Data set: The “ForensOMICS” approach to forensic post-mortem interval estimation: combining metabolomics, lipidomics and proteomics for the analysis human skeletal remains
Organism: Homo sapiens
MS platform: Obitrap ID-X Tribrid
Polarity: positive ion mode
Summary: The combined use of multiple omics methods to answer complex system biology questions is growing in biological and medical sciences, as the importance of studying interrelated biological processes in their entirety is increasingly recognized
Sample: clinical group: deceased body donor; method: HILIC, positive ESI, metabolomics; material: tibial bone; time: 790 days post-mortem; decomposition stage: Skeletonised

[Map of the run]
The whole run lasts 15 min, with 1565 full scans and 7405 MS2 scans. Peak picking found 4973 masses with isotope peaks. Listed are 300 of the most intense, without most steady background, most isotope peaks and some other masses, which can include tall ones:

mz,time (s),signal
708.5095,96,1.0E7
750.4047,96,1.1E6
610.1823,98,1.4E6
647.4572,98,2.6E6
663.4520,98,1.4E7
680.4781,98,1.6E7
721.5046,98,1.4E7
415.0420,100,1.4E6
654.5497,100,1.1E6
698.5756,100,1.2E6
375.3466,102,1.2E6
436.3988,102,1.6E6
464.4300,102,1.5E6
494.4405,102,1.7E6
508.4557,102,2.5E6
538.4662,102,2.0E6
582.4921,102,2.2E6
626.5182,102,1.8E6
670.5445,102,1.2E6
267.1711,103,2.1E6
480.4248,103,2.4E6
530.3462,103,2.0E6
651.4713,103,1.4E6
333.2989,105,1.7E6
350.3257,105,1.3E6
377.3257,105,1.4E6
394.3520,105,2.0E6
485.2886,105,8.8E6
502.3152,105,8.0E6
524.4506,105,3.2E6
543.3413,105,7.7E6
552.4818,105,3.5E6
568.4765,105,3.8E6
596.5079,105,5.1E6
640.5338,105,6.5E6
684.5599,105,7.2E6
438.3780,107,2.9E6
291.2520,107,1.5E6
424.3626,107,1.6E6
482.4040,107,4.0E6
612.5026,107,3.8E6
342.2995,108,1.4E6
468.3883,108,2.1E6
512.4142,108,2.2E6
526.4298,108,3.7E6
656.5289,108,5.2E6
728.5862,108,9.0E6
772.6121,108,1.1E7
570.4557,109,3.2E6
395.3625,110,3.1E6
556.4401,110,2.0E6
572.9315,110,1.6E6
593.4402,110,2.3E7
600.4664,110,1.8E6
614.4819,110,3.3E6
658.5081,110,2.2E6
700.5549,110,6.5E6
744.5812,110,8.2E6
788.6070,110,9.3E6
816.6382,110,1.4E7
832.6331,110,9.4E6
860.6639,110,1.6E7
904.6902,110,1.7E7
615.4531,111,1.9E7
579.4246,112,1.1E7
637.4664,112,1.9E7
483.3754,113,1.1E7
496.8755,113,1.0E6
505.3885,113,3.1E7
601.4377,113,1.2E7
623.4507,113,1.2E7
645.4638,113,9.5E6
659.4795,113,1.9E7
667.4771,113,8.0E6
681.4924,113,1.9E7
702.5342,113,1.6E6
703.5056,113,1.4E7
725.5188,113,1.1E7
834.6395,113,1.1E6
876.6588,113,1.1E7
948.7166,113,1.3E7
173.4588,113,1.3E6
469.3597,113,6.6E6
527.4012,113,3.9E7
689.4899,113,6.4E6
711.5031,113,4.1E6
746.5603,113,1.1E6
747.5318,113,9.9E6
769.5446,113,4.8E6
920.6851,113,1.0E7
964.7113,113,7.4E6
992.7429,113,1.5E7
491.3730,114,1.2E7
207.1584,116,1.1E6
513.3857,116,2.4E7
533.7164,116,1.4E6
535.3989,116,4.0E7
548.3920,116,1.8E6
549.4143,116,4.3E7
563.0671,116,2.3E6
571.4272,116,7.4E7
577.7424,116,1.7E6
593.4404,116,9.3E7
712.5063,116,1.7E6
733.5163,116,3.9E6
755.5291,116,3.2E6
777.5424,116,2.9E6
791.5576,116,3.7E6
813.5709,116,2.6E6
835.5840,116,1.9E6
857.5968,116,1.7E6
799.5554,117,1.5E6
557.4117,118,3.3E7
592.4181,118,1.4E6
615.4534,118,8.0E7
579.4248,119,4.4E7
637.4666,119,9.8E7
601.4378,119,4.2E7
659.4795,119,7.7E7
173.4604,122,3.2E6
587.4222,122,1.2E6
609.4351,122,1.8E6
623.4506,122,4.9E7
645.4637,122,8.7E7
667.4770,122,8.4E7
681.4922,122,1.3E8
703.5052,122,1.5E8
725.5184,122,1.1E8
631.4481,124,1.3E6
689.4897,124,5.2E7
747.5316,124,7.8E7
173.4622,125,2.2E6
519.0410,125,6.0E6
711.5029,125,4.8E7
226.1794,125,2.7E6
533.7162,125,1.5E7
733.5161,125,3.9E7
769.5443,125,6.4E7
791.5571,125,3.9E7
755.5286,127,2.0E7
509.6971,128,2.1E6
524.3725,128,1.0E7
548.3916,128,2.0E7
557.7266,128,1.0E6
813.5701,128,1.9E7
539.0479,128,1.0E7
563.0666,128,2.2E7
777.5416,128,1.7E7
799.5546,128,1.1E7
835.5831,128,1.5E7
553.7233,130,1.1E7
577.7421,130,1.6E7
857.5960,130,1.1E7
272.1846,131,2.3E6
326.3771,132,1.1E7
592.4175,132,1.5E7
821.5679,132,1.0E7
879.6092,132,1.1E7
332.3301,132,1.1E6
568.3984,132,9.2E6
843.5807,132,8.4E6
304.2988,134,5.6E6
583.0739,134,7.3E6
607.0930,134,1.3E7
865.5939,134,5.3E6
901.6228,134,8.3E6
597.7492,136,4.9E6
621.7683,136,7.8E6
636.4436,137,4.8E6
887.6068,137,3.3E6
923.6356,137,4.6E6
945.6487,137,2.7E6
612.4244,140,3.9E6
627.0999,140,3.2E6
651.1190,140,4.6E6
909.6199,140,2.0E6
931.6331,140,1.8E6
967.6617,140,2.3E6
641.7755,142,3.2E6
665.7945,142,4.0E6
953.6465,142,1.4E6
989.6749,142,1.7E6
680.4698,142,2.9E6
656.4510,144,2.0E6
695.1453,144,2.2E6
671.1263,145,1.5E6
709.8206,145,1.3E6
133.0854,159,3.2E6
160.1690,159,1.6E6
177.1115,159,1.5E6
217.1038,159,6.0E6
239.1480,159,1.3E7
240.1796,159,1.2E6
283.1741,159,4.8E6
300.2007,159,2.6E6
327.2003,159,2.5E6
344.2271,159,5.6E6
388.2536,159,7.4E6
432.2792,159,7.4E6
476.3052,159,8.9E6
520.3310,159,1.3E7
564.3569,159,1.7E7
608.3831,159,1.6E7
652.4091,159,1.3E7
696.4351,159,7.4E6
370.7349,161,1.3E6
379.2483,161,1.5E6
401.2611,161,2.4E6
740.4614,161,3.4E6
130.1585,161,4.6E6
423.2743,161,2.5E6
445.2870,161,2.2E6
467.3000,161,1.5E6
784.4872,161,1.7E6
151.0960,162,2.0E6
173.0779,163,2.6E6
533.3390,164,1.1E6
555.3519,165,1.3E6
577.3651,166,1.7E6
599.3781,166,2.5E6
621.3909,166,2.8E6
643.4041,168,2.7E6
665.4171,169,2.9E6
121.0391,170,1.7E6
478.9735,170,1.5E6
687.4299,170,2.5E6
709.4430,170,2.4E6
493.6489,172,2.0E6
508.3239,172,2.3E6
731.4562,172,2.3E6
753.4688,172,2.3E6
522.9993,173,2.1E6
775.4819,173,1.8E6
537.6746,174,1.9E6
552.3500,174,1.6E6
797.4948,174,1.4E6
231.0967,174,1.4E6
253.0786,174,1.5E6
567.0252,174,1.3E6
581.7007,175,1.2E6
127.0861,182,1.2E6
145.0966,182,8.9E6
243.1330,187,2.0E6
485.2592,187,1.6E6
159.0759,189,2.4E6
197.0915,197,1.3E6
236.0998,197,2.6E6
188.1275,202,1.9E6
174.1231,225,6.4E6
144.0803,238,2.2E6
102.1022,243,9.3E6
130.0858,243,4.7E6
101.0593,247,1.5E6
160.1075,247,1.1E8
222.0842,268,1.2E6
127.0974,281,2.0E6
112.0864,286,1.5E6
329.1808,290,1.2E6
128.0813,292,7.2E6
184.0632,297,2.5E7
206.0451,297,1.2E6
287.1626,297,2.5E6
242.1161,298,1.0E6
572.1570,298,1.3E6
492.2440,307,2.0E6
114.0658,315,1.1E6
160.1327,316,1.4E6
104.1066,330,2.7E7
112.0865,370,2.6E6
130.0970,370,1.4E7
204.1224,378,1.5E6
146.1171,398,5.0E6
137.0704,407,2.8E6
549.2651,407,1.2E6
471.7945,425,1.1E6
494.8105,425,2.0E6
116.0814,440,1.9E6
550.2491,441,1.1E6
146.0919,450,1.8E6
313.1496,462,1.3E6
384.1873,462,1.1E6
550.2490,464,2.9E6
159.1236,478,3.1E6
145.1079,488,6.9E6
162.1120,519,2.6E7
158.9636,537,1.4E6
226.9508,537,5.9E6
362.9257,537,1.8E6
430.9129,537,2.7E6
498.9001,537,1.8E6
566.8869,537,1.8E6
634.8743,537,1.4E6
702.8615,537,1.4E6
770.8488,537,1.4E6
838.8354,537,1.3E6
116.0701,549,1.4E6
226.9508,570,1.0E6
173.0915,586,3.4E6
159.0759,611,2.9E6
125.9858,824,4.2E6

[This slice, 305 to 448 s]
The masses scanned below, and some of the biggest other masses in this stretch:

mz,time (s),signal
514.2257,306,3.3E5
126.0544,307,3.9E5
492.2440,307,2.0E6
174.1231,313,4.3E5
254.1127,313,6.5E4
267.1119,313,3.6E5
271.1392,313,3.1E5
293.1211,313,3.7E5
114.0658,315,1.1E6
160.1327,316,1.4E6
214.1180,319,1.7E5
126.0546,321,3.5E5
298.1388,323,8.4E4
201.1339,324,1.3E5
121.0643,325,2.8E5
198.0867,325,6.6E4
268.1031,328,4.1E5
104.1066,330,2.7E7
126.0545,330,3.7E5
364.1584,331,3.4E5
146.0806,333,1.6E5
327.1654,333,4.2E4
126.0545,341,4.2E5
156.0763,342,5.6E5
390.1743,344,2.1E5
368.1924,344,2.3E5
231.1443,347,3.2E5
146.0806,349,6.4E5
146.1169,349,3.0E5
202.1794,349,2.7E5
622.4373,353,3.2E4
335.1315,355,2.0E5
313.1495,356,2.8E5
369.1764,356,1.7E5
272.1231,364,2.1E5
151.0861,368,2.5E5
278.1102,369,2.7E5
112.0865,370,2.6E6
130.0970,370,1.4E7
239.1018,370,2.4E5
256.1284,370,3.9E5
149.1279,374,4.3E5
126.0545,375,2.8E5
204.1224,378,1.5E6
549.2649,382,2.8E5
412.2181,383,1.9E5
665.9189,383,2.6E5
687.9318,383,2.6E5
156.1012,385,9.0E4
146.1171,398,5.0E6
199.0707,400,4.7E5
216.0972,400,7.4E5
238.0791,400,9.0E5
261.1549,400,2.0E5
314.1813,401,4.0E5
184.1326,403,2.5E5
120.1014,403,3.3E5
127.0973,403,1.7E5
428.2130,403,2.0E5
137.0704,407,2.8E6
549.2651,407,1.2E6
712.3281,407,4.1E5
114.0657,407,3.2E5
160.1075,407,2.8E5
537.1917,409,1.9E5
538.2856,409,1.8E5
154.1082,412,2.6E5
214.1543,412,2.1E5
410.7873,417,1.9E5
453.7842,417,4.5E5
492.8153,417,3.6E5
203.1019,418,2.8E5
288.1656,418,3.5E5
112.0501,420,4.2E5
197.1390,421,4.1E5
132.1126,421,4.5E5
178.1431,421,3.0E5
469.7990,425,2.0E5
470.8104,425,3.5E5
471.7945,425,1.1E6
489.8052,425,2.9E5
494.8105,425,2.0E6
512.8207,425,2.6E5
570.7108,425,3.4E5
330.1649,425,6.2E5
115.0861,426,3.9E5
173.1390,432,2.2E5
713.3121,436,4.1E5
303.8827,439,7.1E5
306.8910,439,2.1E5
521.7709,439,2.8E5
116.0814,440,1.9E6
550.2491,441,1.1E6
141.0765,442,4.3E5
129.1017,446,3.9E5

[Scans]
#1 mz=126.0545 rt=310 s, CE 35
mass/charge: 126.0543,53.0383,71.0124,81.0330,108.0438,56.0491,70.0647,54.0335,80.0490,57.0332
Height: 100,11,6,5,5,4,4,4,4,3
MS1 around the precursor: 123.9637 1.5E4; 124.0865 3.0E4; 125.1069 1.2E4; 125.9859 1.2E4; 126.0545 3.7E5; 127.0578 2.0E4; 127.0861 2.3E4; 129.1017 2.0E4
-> The ion is C6H8NO2+. (p = 1.00).
Peak assignments: m/z 126.0543 C6H8NO2+ precursor; m/z 108.0438 C6H6NO+; m/z 81.0330 C5H5O+; m/z 80.0490 C5H6N+; m/z 71.0124 C3H3O2+; m/z 70.0647 C4H8N+; m/z 57.0332 C3H5O+; m/z 56.0491 C3H6N+; m/z 54.0335 C3H4N+; m/z 53.0383 C4H5+

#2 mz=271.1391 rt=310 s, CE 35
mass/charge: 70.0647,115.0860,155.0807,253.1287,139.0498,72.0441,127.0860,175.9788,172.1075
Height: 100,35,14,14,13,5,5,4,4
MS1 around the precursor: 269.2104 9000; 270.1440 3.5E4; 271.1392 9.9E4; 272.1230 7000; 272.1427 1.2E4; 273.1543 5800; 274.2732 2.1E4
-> Likely formula C11H18N4O4 ([M+H]+, ion C11H19N4O4+). (p = 0.99).
Peak assignments: m/z 253.1287 C11H17N4O3+; m/z 155.0807 C7H11N2O2+; m/z 139.0498 C6H7N2O2+; m/z 127.0860 C6H11N2O+; m/z 115.0860 C5H11N2O+; m/z 72.0441 C3H6NO+; m/z 70.0647 C4H8N+
Ranked candidates for C11H18N4O4 [M+H]+: CC(=O)NCC(=O)NCC(=O)N1CCCC1C(N)=O (in silico) (0.19); something else (0.81)

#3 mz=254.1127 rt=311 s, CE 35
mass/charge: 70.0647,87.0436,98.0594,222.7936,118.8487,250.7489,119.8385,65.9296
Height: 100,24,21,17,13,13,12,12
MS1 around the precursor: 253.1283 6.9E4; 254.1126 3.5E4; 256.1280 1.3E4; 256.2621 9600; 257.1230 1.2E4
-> The ion is C11H16N3O4+. (p = 0.99).
Peak assignments: m/z 98.0594 C5H8NO+; m/z 87.0436 C4H7O2+; m/z 70.0647 C4H8N+

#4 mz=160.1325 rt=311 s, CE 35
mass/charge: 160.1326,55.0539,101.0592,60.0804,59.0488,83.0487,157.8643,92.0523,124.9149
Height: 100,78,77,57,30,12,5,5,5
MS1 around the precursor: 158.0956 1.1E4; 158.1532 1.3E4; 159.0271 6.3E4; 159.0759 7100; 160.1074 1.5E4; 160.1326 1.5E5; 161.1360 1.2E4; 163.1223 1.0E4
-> The ion is C8H18NO2+. May be an in-source fragment. (p = 1.00).
Peak assignments: m/z 160.1326 C8H18NO2+ precursor; m/z 101.0592 C5H9O2+; m/z 83.0487 C5H7O+; m/z 60.0804 C3H10N+; m/z 59.0488 C3H7O+; m/z 55.0539 C4H7+

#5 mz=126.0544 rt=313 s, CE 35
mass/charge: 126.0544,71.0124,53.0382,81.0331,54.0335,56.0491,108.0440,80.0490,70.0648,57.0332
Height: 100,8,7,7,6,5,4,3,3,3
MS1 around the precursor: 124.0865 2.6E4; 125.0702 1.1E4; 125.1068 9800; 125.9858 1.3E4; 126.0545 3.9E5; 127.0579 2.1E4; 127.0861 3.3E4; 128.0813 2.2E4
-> The ion is C6H8NO2+. (p = 1.00).
Peak assignments: m/z 126.0544 C6H8NO2+ precursor; m/z 108.0440 C6H6NO+; m/z 81.0331 C5H5O+; m/z 80.0490 C5H6N+; m/z 71.0124 C3H3O2+; m/z 70.0648 C4H8N+; m/z 57.0332 C3H5O+; m/z 56.0491 C3H6N+; m/z 54.0335 C3H4N+; m/z 53.0382 C4H5+

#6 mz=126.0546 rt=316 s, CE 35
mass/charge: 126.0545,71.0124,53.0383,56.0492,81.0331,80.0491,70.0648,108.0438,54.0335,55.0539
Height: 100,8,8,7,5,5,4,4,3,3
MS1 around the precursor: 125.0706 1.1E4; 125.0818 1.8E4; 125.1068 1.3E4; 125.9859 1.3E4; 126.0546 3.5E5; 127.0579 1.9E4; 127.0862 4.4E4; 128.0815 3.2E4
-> The ion is C6H8NO2+. (p = 1.00).
Peak assignments: m/z 126.0545 C6H8NO2+ precursor; m/z 108.0438 C6H6NO+; m/z 81.0331 C5H5O+; m/z 80.0491 C5H6N+; m/z 71.0124 C3H3O2+; m/z 70.0648 C4H8N+; m/z 56.0492 C3H6N+; m/z 55.0539 C4H7+; m/z 54.0335 C3H4N+; m/z 53.0383 C4H5+

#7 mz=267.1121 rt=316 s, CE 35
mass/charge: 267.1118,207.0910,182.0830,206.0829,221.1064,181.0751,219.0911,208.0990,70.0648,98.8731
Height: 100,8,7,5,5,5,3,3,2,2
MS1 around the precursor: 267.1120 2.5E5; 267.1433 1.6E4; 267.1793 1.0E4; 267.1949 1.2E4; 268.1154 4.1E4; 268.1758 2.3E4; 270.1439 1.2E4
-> Likely formula C16H14N2O2 ([M+H]+, ion C16H15N2O2+). (p = 0.89).
Peak assignments: m/z 267.1118 C16H15N2O2+ precursor; m/z 221.1064 C15H13N2+; m/z 219.0911 C15H11N2+; m/z 208.0990 C14H12N2+•; m/z 207.0910 C14H11N2+; m/z 206.0829 C14H10N2+•; m/z 182.0830 C12H10N2+•; m/z 181.0751 C12H9N2+; m/z 70.0648 C4H8N+

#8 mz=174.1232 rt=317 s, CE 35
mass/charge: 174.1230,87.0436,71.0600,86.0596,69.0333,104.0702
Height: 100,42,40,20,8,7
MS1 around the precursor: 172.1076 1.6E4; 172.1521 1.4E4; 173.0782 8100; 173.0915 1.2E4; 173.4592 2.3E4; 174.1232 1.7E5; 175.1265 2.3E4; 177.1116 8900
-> Likely formula C7H15N3O2 ([M+H]+, ion C7H16N3O2+). (p = 0.91).
Peak assignments: m/z 174.1230 C7H16N3O2+ precursor; m/z 104.0702 C4H10NO2+; m/z 87.0436 C4H7O2+; m/z 86.0596 C4H8NO+; m/z 71.0600 C3H7N2+; m/z 69.0333 C4H5O+
Ranked candidates for C7H15N3O2 [M+H]+: 4-[[amino(dimethylamino)methylidene]amino]butanoic acid, CN(C)C(N)=NCCCC(=O)O (0.13); something else (0.87)

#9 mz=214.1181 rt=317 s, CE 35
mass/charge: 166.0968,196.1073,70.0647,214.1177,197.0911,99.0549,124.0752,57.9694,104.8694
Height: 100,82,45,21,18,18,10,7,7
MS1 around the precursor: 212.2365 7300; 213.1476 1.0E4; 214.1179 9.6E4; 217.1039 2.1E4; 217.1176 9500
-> Likely formula C9H15N3O3 ([M+H]+, ion C9H16N3O3+). (p = 0.74).
Peak assignments: m/z 214.1177 C9H16N3O3+ precursor; m/z 197.0911 C9H13N2O3+; m/z 196.1073 C9H14N3O2+; m/z 166.0968 C8H12N3O+; m/z 124.0752 C7H10NO+; m/z 99.0549 C4H7N2O+; m/z 70.0647 C4H8N+

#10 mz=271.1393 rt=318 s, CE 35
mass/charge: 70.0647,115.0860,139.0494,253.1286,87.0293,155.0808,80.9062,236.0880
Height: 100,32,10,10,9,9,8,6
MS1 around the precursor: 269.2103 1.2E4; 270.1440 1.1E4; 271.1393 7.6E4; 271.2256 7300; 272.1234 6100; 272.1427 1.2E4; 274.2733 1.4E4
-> Likely formula C11H18N4O4 ([M+H]+, ion C11H19N4O4+). (p = 0.97).
Peak assignments: m/z 253.1286 C11H17N4O3+; m/z 155.0808 C7H11N2O2+; m/z 139.0494 C6H7N2O2+; m/z 115.0860 C5H11N2O+; m/z 70.0647 C4H8N+
Ranked candidates for C11H18N4O4 [M+H]+: CC(=O)NCC(=O)NCC(=O)N1CCCC1C(N)=O (in silico) (0.19); something else (0.81)

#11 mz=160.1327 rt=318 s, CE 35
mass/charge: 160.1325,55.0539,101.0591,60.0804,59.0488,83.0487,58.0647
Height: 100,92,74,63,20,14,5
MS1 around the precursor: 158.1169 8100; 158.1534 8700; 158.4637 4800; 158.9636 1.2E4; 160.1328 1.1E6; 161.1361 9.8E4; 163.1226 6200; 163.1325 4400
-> The ion is C8H18NO2+. May be an in-source fragment. (p = 1.00).
Peak assignments: m/z 160.1325 C8H18NO2+ precursor; m/z 101.0591 C5H9O2+; m/z 83.0487 C5H7O+; m/z 60.0804 C3H10N+; m/z 59.0488 C3H7O+; m/z 58.0647 C3H8N+; m/z 55.0539 C4H7+

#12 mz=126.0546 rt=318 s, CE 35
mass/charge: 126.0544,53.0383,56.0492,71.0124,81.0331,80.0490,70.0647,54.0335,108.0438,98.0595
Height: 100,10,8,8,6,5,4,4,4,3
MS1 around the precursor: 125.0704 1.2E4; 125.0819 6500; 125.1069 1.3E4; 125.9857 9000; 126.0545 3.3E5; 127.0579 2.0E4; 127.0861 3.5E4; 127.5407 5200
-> Likely formula C6H7NO2 ([M+H]+, ion C6H8NO2+). (p = 0.98).
Peak assignments: m/z 126.0544 C6H8NO2+ precursor; m/z 108.0438 C6H6NO+; m/z 98.0595 C5H8NO+; m/z 81.0331 C5H5O+; m/z 80.0490 C5H6N+; m/z 71.0124 C3H3O2+; m/z 70.0647 C4H8N+; m/z 56.0492 C3H6N+; m/z 54.0335 C3H4N+; m/z 53.0383 C4H5+
Ranked candidates for C6H7NO2 [M+H]+: 2-methyl-4H-1,4-oxazepin-5-one, CC1=CNC(=O)C=CO1 (0.06); Cc1occc(=O)c1N (in silico) (0.04); Cc1c(N)occc1=O (in silico) (0.03); something else (0.87)

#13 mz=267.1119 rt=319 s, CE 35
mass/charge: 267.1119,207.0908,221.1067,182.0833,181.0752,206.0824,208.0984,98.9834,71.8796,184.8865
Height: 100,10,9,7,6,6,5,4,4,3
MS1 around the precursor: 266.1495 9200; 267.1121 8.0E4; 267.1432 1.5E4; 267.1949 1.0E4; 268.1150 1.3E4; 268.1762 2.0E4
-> Likely formula C16H14N2O2 ([M+H]+, ion C16H15N2O2+). (p = 0.86).
Peak assignments: m/z 267.1119 C16H15N2O2+ precursor; m/z 221.1067 C15H13N2+; m/z 208.0984 C14H12N2+•; m/z 207.0908 C14H11N2+; m/z 206.0824 C14H10N2+•; m/z 182.0833 C12H10N2+•; m/z 181.0752 C12H9N2+

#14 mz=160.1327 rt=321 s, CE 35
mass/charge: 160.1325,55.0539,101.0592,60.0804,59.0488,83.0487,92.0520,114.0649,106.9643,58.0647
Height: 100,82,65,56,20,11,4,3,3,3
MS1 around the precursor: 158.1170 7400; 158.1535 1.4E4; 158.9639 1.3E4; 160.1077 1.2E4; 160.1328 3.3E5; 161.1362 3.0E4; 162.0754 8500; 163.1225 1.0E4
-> The ion is C8H18NO2+. May be an in-source fragment. (p = 1.00).
Peak assignments: m/z 160.1325 C8H18NO2+ precursor; m/z 101.0592 C5H9O2+; m/z 83.0487 C5H7O+; m/z 60.0804 C3H10N+; m/z 59.0488 C3H7O+; m/z 55.0539 C4H7+

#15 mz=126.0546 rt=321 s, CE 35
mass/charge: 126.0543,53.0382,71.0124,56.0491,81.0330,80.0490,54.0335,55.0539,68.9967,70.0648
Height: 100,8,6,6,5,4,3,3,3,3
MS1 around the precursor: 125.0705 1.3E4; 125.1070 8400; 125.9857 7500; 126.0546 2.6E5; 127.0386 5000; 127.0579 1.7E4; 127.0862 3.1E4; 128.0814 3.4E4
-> Likely formula C6H7NO2 ([M+H]+, ion C6H8NO2+). (p = 0.99).
Peak assignments: m/z 126.0543 C6H8NO2+ precursor; m/z 81.0330 C5H5O+; m/z 80.0490 C5H6N+; m/z 71.0124 C3H3O2+; m/z 70.0648 C4H8N+; m/z 68.9967 C3HO2+; m/z 56.0491 C3H6N+; m/z 55.0539 C4H7+; m/z 54.0335 C3H4N+; m/z 53.0382 C4H5+
Ranked candidates for C6H7NO2 [M+H]+: 2-methyl-4H-1,4-oxazepin-5-one, CC1=CNC(=O)C=CO1 (0.06); Cc1occc(=O)c1N (in silico) (0.04); Cc1c(N)occc1=O (in silico) (0.03); something else (0.87)

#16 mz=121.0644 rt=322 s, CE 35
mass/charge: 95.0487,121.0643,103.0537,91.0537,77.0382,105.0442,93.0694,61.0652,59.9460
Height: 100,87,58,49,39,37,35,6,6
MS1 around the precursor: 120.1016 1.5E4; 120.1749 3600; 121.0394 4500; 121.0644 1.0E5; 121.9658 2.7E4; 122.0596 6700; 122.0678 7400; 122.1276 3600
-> The ion is C8H9O+. (p = 1.00).
Peak assignments: m/z 121.0643 C8H9O+ precursor; m/z 103.0537 C8H7+; m/z 95.0487 C6H7O+; m/z 93.0694 C7H9+; m/z 91.0537 C7H7+; m/z 77.0382 C6H5+

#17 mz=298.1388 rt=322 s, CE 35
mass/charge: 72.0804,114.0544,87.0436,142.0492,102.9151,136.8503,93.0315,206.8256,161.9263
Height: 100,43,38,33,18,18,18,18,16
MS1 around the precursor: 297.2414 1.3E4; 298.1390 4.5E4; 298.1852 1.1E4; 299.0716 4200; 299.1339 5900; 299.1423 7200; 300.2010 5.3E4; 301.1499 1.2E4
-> The ion is C13H20N3O5+. (p = 0.97).
Peak assignments: m/z 142.0492 C6H8NO3+; m/z 114.0544 C5H8NO2+; m/z 93.0315 C4H3N3+•; m/z 87.0436 C4H7O2+; m/z 72.0804 C4H10N+

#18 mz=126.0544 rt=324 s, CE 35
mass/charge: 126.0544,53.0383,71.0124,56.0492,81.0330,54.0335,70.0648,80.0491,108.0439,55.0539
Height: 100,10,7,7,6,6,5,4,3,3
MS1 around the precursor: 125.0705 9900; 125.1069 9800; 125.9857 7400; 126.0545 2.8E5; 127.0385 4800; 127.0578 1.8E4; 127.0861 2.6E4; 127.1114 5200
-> Likely formula C6H7NO2 ([M+H]+, ion C6H8NO2+). (p = 0.99).
Peak assignments: m/z 126.0544 C6H8NO2+ precursor; m/z 108.0439 C6H6NO+; m/z 81.0330 C5H5O+; m/z 80.0491 C5H6N+; m/z 71.0124 C3H3O2+; m/z 70.0648 C4H8N+; m/z 56.0492 C3H6N+; m/z 55.0539 C4H7+; m/z 54.0335 C3H4N+; m/z 53.0383 C4H5+
Ranked candidates for C6H7NO2 [M+H]+: 2-methyl-4H-1,4-oxazepin-5-one, CC1=CNC(=O)C=CO1 (0.06); Cc1occc(=O)c1N (in silico) (0.04); Cc1c(N)occc1=O (in silico) (0.03); something else (0.87)

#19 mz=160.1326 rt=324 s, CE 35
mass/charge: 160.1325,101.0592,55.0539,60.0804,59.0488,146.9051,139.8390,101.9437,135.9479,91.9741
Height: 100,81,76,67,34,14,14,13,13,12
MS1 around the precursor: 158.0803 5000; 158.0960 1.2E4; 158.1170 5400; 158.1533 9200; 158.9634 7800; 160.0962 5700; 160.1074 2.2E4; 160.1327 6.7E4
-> The ion is C8H18NO2+. (p = 1.00).
Peak assignments: m/z 160.1325 C8H18NO2+ precursor; m/z 101.0592 C5H9O2+; m/z 60.0804 C3H10N+; m/z 59.0488 C3H7O+; m/z 55.0539 C4H7+

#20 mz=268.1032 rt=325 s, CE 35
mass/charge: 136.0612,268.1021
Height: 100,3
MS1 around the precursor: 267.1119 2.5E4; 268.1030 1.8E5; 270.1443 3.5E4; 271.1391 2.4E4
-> Likely formula C10H13N5O4 ([M+H]+, ion C10H14N5O4+). (p = 0.95).
Peak assignments: m/z 268.1021 C10H14N5O4+ precursor; m/z 136.0612 C5H6N5+
Ranked candidates for C10H13N5O4 [M+H]+: Adenosine, Nc1ncnc2c1ncn2C1OC(CO)C(O)C1O (0.43); 2-(hydroxymethyl)-5-(2-imino-1H-purin-9-yl)oxolane-3,4-diol, N=c1nc2c(c[nH]1)ncn2C1OC(CO)C(O)C1O (0.07); Nc1nncc2c1ncn2C1OC(CO)C(O)C1O (0.04); 2-(6-aminopurin-9-yl)oxane-3,4,5-triol, Nc1ncnc2c1ncn2C1OCC(O)C(O)C1O (0.04); something else (0.42)

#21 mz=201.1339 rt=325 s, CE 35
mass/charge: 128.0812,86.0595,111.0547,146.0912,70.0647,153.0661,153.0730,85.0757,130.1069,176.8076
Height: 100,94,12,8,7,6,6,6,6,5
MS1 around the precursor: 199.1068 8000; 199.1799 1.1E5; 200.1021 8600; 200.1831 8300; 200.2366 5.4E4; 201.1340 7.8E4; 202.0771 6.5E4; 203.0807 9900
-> The ion is C8H17N4O2+. (p = 0.99).
Peak assignments: m/z 146.0912 C5H12N3O2+; m/z 128.0812 C5H10N3O+; m/z 111.0547 C5H7N2O+; m/z 86.0595 C4H8NO+; m/z 85.0757 C4H9N2+; m/z 70.0647 C4H8N+

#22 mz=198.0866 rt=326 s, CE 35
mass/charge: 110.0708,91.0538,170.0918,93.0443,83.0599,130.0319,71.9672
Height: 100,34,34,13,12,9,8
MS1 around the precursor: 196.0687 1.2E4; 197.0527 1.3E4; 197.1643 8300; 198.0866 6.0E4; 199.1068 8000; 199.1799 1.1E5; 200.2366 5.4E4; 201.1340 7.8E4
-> [M+H]+ of C8H11N3O3; best candidate, uncertain: N-Acetylhistidine, CC(=O)NC(Cc1cnc[nH]1)C(=O)O. (p = 0.50). Class: Carboxylic acids and derivatives.
Peak assignments: m/z 170.0918 C7H12N3O2+; m/z 110.0708 C5H8N3+; m/z 93.0443 C5H5N2+; m/z 91.0538 C7H7+; m/z 83.0599 C4H7N2+
Ranked candidates for C8H11N3O3 [M+H]+: N-Acetylhistidine, CC(=O)NC(Cc1cnc[nH]1)C(=O)O (0.50); methyl (2S)-2-formamido-3-(1H-imidazol-5-yl)propanoate, COC(=O)C(Cc1cnc[nH]1)NC=O (0.27); something else (0.23)

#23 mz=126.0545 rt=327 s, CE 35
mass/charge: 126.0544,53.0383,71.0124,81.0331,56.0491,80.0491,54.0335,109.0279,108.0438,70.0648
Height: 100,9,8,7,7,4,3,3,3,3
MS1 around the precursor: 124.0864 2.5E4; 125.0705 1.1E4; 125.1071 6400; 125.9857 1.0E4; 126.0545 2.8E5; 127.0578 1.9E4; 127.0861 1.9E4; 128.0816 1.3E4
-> Likely formula C6H7NO2 ([M+H]+, ion C6H8NO2+). (p = 0.99).
Peak assignments: m/z 126.0544 C6H8NO2+ precursor; m/z 109.0279 C6H5O2+; m/z 108.0438 C6H6NO+; m/z 81.0331 C5H5O+; m/z 80.0491 C5H6N+; m/z 71.0124 C3H3O2+; m/z 70.0648 C4H8N+; m/z 56.0491 C3H6N+; m/z 54.0335 C3H4N+; m/z 53.0383 C4H5+
Ranked candidates for C6H7NO2 [M+H]+: 2-methyl-4H-1,4-oxazepin-5-one, CC1=CNC(=O)C=CO1 (0.06); Cc1occc(=O)c1N (in silico) (0.04); Cc1c(N)occc1=O (in silico) (0.03); something else (0.87)

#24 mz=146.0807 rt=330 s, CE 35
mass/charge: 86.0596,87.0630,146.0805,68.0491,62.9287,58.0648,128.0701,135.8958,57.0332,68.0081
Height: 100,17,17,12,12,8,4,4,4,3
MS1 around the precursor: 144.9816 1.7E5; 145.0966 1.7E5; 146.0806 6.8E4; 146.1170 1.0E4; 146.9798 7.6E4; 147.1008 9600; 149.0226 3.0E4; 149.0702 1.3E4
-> Likely formula C6H11NO3 ([M+H]+, ion C6H12NO3+). (p = 0.96).
Peak assignments: m/z 146.0805 C6H12NO3+ precursor; m/z 128.0701 C6H10NO2+; m/z 86.0596 C4H8NO+; m/z 68.0491 C4H6N+; m/z 58.0648 C3H8N+
Ranked candidates for C6H11NO3 [M+H]+: COC(=O)C1CC(O)CN1 (0.43); something else (0.57)

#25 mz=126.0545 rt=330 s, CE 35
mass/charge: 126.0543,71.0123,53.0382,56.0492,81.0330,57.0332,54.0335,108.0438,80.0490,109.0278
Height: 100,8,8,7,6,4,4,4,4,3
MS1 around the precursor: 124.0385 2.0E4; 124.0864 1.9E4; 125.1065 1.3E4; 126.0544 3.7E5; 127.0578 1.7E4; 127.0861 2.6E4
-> The ion is C6H8NO2+. (p = 1.00).
Peak assignments: m/z 126.0543 C6H8NO2+ precursor; m/z 109.0278 C6H5O2+; m/z 108.0438 C6H6NO+; m/z 81.0330 C5H5O+; m/z 80.0490 C5H6N+; m/z 71.0123 C3H3O2+; m/z 57.0332 C3H5O+; m/z 56.0492 C3H6N+; m/z 54.0335 C3H4N+; m/z 53.0382 C4H5+

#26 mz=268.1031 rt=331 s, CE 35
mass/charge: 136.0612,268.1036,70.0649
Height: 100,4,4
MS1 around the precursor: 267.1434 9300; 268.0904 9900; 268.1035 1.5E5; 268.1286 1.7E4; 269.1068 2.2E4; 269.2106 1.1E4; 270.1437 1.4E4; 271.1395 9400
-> The ion is C10H14N5O4+. (p = 0.94).
Peak assignments: m/z 268.1036 C10H14N5O4+ precursor; m/z 136.0612 C5H6N5+
Ranked candidates for C10H13N5O4 [M+H]+: 2-(hydroxymethyl)-5-(2-imino-1H-purin-9-yl)oxolane-3,4-diol, N=c1nc2c(c[nH]1)ncn2C1OC(CO)C(O)C1O (0.14); Adenosine, Nc1ncnc2c1ncn2C1OC(CO)C(O)C1O (0.08); Nc1nncc2c1ncn2C1OC(CO)C(O)C1O (0.05); something else (0.73)

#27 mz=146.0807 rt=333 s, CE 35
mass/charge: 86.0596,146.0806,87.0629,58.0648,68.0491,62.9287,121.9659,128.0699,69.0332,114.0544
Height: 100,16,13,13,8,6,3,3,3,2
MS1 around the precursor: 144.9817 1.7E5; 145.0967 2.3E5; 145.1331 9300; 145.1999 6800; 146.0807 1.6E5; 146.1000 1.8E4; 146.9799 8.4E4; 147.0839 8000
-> Likely formula C6H11NO3 ([M+H]+, ion C6H12NO3+). (p = 0.96).
Peak assignments: m/z 146.0806 C6H12NO3+ precursor; m/z 86.0596 C4H8NO+; m/z 68.0491 C4H6N+; m/z 58.0648 C3H8N+
Ranked candidates for C6H11NO3 [M+H]+: COC(=O)C1CC(O)CN1 (0.43); something else (0.57)

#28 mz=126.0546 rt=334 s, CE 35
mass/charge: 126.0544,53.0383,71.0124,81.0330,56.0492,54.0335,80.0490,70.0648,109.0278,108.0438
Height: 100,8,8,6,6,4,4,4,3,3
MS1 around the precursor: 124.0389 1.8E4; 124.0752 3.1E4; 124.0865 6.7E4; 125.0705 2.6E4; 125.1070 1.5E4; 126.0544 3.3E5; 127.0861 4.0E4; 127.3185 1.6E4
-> The ion is C6H8NO2+. (p = 1.00).
Peak assignments: m/z 126.0544 C6H8NO2+ precursor; m/z 109.0278 C6H5O2+; m/z 108.0438 C6H6NO+; m/z 81.0330 C5H5O+; m/z 80.0490 C5H6N+; m/z 71.0124 C3H3O2+; m/z 70.0648 C4H8N+; m/z 56.0492 C3H6N+; m/z 54.0335 C3H4N+; m/z 53.0383 C4H5+

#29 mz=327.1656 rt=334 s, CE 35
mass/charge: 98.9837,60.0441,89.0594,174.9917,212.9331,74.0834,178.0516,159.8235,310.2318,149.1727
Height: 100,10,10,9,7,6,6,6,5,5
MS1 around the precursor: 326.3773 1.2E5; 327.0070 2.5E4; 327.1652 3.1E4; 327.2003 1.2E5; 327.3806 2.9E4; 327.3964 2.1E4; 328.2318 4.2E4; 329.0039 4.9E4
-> No confident match or formula. The spectrum may be mixed.

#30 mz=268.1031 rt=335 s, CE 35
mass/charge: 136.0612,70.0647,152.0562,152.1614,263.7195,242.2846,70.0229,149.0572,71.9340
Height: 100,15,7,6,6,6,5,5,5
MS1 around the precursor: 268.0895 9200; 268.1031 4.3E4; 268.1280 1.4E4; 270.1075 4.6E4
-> Tentative composition C10H14N5O4+. (p = 0.85).
Peak assignments: m/z 152.0562 C5H6N5O+; m/z 136.0612 C5H6N5+; m/z 70.0647 C4H8N+
Ranked candidates for C10H13N5O4 [M+H]+: 2-(hydroxymethyl)-5-(2-imino-1H-purin-9-yl)oxolane-3,4-diol, N=c1nc2c(c[nH]1)ncn2C1OC(CO)C(O)C1O (0.14); Adenosine, Nc1ncnc2c1ncn2C1OC(CO)C(O)C1O (0.05); 2-(6-aminopurin-9-yl)oxane-3,4,5-triol, Nc1ncnc2c1ncn2C1OCC(O)C(O)C1O (0.04); something else (0.77)

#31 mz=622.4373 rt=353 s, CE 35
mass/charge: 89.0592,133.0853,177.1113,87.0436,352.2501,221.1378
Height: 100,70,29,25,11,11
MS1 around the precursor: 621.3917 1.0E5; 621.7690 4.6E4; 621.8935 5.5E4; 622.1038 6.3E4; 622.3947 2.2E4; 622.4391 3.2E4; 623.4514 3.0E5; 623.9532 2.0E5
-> No confident match or formula. The spectrum may be mixed.

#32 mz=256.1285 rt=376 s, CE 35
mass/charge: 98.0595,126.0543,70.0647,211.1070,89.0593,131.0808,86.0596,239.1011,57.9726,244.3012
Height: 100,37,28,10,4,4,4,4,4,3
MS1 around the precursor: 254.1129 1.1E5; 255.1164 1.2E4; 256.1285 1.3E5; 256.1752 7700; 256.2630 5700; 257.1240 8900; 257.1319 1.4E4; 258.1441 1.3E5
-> Likely formula C11H17N3O4 ([M+H]+, ion C11H18N3O4+). (p = 0.99). Class: Carboxylic acids and derivatives.
Peak assignments: m/z 239.1011 C11H15N2O4+; m/z 211.1070 C10H15N2O3+; m/z 131.0808 C5H11N2O2+; m/z 126.0543 C6H8NO2+; m/z 98.0595 C5H8NO+; m/z 89.0593 C4H9O2+; m/z 86.0596 C4H8NO+; m/z 70.0647 C4H8N+
Ranked candidates for C11H17N3O4 [M+H]+: NC(=O)C1COCCN1C(=O)CN1CCCC1=O (in silico) (0.05); NC(=O)C1CC(O)CN1C(=O)C1CCCN1C=O (in silico) (0.05); something else (0.90)

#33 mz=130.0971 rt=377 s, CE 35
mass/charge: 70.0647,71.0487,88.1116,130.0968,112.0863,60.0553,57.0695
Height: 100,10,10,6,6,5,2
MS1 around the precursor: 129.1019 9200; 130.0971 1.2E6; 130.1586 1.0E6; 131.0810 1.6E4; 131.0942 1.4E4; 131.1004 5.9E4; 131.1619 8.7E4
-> Likely formula C5H11N3O ([M+H]+, ion C5H12N3O+). (p = 0.88).
Peak assignments: m/z 130.0968 C5H12N3O+ precursor; m/z 112.0863 C5H10N3+; m/z 71.0487 C4H7O+; m/z 70.0647 C4H8N+
Ranked candidates for C5H11N3O [M+H]+: 4-guanidinobutanal, N=C(N)NCCCC=O (0.30); 2-hydroxypyrrolidine-1-carboximidamide, N=C(N)N1CCCC1O (0.15); something else (0.55)

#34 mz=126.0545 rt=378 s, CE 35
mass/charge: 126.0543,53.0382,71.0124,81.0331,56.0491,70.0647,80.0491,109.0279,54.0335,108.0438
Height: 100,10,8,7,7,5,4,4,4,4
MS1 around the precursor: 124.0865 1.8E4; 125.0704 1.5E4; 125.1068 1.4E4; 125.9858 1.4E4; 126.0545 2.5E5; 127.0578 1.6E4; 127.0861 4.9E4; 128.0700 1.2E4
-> The ion is C6H8NO2+. May be an in-source fragment. (p = 1.00).
Peak assignments: m/z 126.0543 C6H8NO2+ precursor; m/z 109.0279 C6H5O2+; m/z 108.0438 C6H6NO+; m/z 81.0331 C5H5O+; m/z 80.0491 C5H6N+; m/z 71.0124 C3H3O2+; m/z 70.0647 C4H8N+; m/z 56.0491 C3H6N+; m/z 54.0335 C3H4N+; m/z 53.0382 C4H5+

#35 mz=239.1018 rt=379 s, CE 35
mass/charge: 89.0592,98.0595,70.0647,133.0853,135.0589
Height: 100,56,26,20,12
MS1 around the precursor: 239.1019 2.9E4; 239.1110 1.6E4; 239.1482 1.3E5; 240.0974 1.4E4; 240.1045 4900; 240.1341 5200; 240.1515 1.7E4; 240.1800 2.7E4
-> Elutes with scan 32, and the two masses fit one molecule, C11H17N3O4, as [M+H]+ there and [M+H-NH3]+ here. The ion is then C11H15N2O4+.
Peak assignments: m/z 98.0595 C5H8NO+; m/z 89.0592 C4H9O2+; m/z 70.0647 C4H8N+

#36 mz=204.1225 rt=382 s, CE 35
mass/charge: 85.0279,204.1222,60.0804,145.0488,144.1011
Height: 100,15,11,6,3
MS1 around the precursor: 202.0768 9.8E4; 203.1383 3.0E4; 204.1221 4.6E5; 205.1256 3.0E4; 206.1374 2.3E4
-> [M+H]+, C9H17NO4, CC(=O)OC(CC(=O)[O-])C[N+](C)(C)C, Acetylcarnitine [level 2] In shorthand, CAR 2:0. Compound class: Lipids and lipid-like molecules > Fatty Acyls.
Peak assignments: m/z 204.1222 C9H18NO4+ precursor; m/z 145.0488 C6H9O4+; m/z 144.1011 C7H14NO2+; m/z 85.0279 C4H5O2+ acylcarnitine marker; m/z 60.0804 C3H10N+ protonated trimethylamine

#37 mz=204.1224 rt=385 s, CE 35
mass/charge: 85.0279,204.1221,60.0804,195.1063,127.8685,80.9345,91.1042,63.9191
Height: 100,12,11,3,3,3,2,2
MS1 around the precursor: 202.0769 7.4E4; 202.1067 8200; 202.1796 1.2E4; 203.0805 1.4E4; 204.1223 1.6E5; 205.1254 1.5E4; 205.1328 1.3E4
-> The ion is C9H18NO4+. (p = 1.00).
Peak assignments: m/z 204.1221 C9H18NO4+ precursor; m/z 85.0279 C4H5O2+; m/z 60.0804 C3H10N+

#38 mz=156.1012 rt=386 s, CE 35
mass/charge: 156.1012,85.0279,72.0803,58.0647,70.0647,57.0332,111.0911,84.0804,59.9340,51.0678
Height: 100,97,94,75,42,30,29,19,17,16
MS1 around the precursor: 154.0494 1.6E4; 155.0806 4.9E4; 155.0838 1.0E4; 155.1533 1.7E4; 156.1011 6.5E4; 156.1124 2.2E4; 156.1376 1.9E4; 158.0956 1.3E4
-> Tentative composition C8H14NO2+. (p = 0.87).
Peak assignments: m/z 156.1012 C8H14NO2+ precursor; m/z 85.0279 C4H5O2+; m/z 84.0804 C5H10N+; m/z 72.0803 C4H10N+; m/z 70.0647 C4H8N+; m/z 58.0647 C3H8N+; m/z 57.0332 C3H5O+
Ranked candidates: C=CC(=O)OC[N+](C)(C)C=C as [M]+ (in silico) (0.08); 4-hydroxy-1-pyrrolidin-1-ylbut-2-en-1-one, O=C(C=CCO)N1CCCC1 as [M+H]+ (0.04); something else (0.88)

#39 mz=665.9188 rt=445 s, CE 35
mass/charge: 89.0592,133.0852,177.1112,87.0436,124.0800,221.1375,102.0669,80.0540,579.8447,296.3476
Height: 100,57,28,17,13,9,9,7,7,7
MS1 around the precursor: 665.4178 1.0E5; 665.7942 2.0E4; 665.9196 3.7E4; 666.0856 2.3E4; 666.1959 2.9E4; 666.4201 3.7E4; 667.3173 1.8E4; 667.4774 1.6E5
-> Unknown. The spectrum may be mixed.

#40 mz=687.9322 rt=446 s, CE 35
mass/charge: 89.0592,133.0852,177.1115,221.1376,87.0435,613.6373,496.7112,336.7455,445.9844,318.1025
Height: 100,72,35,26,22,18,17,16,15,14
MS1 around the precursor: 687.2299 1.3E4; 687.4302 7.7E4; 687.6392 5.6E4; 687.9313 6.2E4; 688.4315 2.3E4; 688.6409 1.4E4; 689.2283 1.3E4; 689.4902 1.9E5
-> Not annotated. The spectrum may be mixed.

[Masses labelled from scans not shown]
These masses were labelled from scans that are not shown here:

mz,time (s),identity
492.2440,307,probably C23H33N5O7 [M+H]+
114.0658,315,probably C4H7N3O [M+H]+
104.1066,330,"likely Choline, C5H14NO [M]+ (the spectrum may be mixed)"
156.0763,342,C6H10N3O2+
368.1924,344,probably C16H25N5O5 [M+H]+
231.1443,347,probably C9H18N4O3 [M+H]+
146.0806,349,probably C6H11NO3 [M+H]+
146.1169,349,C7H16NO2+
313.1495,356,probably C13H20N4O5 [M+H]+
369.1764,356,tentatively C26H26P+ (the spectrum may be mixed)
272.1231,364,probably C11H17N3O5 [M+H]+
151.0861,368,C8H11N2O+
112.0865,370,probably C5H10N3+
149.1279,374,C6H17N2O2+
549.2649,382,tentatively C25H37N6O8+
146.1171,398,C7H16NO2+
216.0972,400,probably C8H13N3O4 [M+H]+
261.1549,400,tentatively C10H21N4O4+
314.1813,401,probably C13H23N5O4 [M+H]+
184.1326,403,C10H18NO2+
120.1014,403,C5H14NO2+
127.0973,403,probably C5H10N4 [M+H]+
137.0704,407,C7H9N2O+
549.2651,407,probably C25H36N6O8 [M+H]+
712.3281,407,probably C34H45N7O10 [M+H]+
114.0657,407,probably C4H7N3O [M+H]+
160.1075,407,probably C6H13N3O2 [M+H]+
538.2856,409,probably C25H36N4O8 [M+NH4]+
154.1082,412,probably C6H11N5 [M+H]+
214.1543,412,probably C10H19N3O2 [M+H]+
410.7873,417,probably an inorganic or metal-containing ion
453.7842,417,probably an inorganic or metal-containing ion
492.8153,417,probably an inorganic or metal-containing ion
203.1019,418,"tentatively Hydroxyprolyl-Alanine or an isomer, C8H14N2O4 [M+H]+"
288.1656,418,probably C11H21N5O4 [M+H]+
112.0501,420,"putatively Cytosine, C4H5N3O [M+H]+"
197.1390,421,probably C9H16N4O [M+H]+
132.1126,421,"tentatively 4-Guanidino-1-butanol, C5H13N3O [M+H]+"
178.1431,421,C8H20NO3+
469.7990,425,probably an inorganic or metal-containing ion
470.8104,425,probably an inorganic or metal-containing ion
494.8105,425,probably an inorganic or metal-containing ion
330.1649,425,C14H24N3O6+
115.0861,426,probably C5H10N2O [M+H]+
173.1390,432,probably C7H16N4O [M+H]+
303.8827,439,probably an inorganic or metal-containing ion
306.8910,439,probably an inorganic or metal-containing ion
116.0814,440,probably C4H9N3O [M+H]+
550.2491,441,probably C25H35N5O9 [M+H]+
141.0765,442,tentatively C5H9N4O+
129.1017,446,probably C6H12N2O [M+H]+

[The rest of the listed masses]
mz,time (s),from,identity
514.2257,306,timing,probably [M+Na]+ of the molecule that gives 492.2440 (C23H33N5O7)
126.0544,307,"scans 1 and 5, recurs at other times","C6H8NO2+ (perhaps background, or a peak's tail)"
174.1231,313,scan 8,probably C7H15N3O2 [M+H]+
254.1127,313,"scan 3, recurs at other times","C11H16N3O4+ (perhaps background, or a peak's tail)"
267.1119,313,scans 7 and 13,probably C16H14N2O2 [M+H]+
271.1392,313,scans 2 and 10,probably C11H18N4O4 [M+H]+
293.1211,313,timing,probably [M+Na]+ of the molecule that gives 271.1392 (C11H18N4O4)
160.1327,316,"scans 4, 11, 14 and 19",C8H18NO2+
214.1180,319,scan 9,probably C9H15N3O3 [M+H]+
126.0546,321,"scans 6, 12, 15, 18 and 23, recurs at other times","probably C6H7NO2 [M+H]+ (perhaps background, or a peak's tail)"
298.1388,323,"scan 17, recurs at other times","C13H20N3O5+ (perhaps background, or a peak's tail)"
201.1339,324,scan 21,C8H17N4O2+
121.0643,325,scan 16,C8H9O+
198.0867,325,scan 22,"tentatively N-Acetylhistidine, C8H11N3O3 [M+H]+"
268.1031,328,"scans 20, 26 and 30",probably C10H13N5O4 [M+H]+
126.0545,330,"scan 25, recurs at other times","C6H8NO2+ (perhaps background, or a peak's tail)"
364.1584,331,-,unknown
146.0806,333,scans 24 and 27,probably C6H11NO3 [M+H]+
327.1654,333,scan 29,unknown
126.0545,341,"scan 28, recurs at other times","C6H8NO2+ (perhaps background, or a peak's tail)"
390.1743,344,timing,probably [M+Na]+ of the molecule that gives 368.1924 (C16H25N5O5)
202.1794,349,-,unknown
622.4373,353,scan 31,unknown
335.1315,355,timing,probably [M+Na]+ of the molecule that gives 313.1495 (C13H20N4O5)
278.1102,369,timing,probably [M+Na]+ of the molecule that gives 256.1284 (C11H17N3O4)
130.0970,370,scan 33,probably C5H11N3O [M+H]+
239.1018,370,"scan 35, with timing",probably [M+H-NH3]+ of the molecule that gives 256.1284 (C11H17N3O4)
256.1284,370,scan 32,probably C11H17N3O4 [M+H]+
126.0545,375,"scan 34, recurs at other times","C6H8NO2+ (perhaps background, or a peak's tail)"
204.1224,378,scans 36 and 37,"putatively Acetylcarnitine, C9H17NO4 [M+H]+"
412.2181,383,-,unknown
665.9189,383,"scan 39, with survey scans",probably an isotope peak of 665.4173
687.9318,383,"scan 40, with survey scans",probably an isotope peak of 687.4302
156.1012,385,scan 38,tentatively C8H14NO2+
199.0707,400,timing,probably [M+H-NH3]+ of the molecule that gives 216.0972 (C8H13N3O4)
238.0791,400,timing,probably [M+Na]+ of the molecule that gives 216.0972 (C8H13N3O4)
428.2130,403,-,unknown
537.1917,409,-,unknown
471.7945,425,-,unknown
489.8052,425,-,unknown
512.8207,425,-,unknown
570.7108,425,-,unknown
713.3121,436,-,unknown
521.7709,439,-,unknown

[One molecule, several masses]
- At 307 s, 2 masses probably come from one molecule, C23H33N5O7: 492.2440 [M+H]+ and 514.2257 [M+Na]+.
- At 313 s, 2 masses probably come from one molecule, C11H18N4O4: 271.1392 [M+H]+ and 293.1211 [M+Na]+.
- At 344 s, 2 masses probably come from one molecule, C16H25N5O5: 368.1924 [M+H]+ and 390.1743 [M+Na]+.
- At 356 s, 2 masses probably come from one molecule, C13H20N4O5: 313.1495 [M+H]+ and 335.1315 [M+Na]+.
- At 370 s, 3 masses probably come from one molecule, C11H17N3O4: 256.1284 [M+H]+, 278.1102 [M+Na]+ and 239.1018 [M+H-NH3]+.
- At 400 s, 3 masses probably come from one molecule, C8H13N3O4: 216.0972 [M+H]+, 238.0791 [M+Na]+ and 199.0707 [M+H-NH3]+.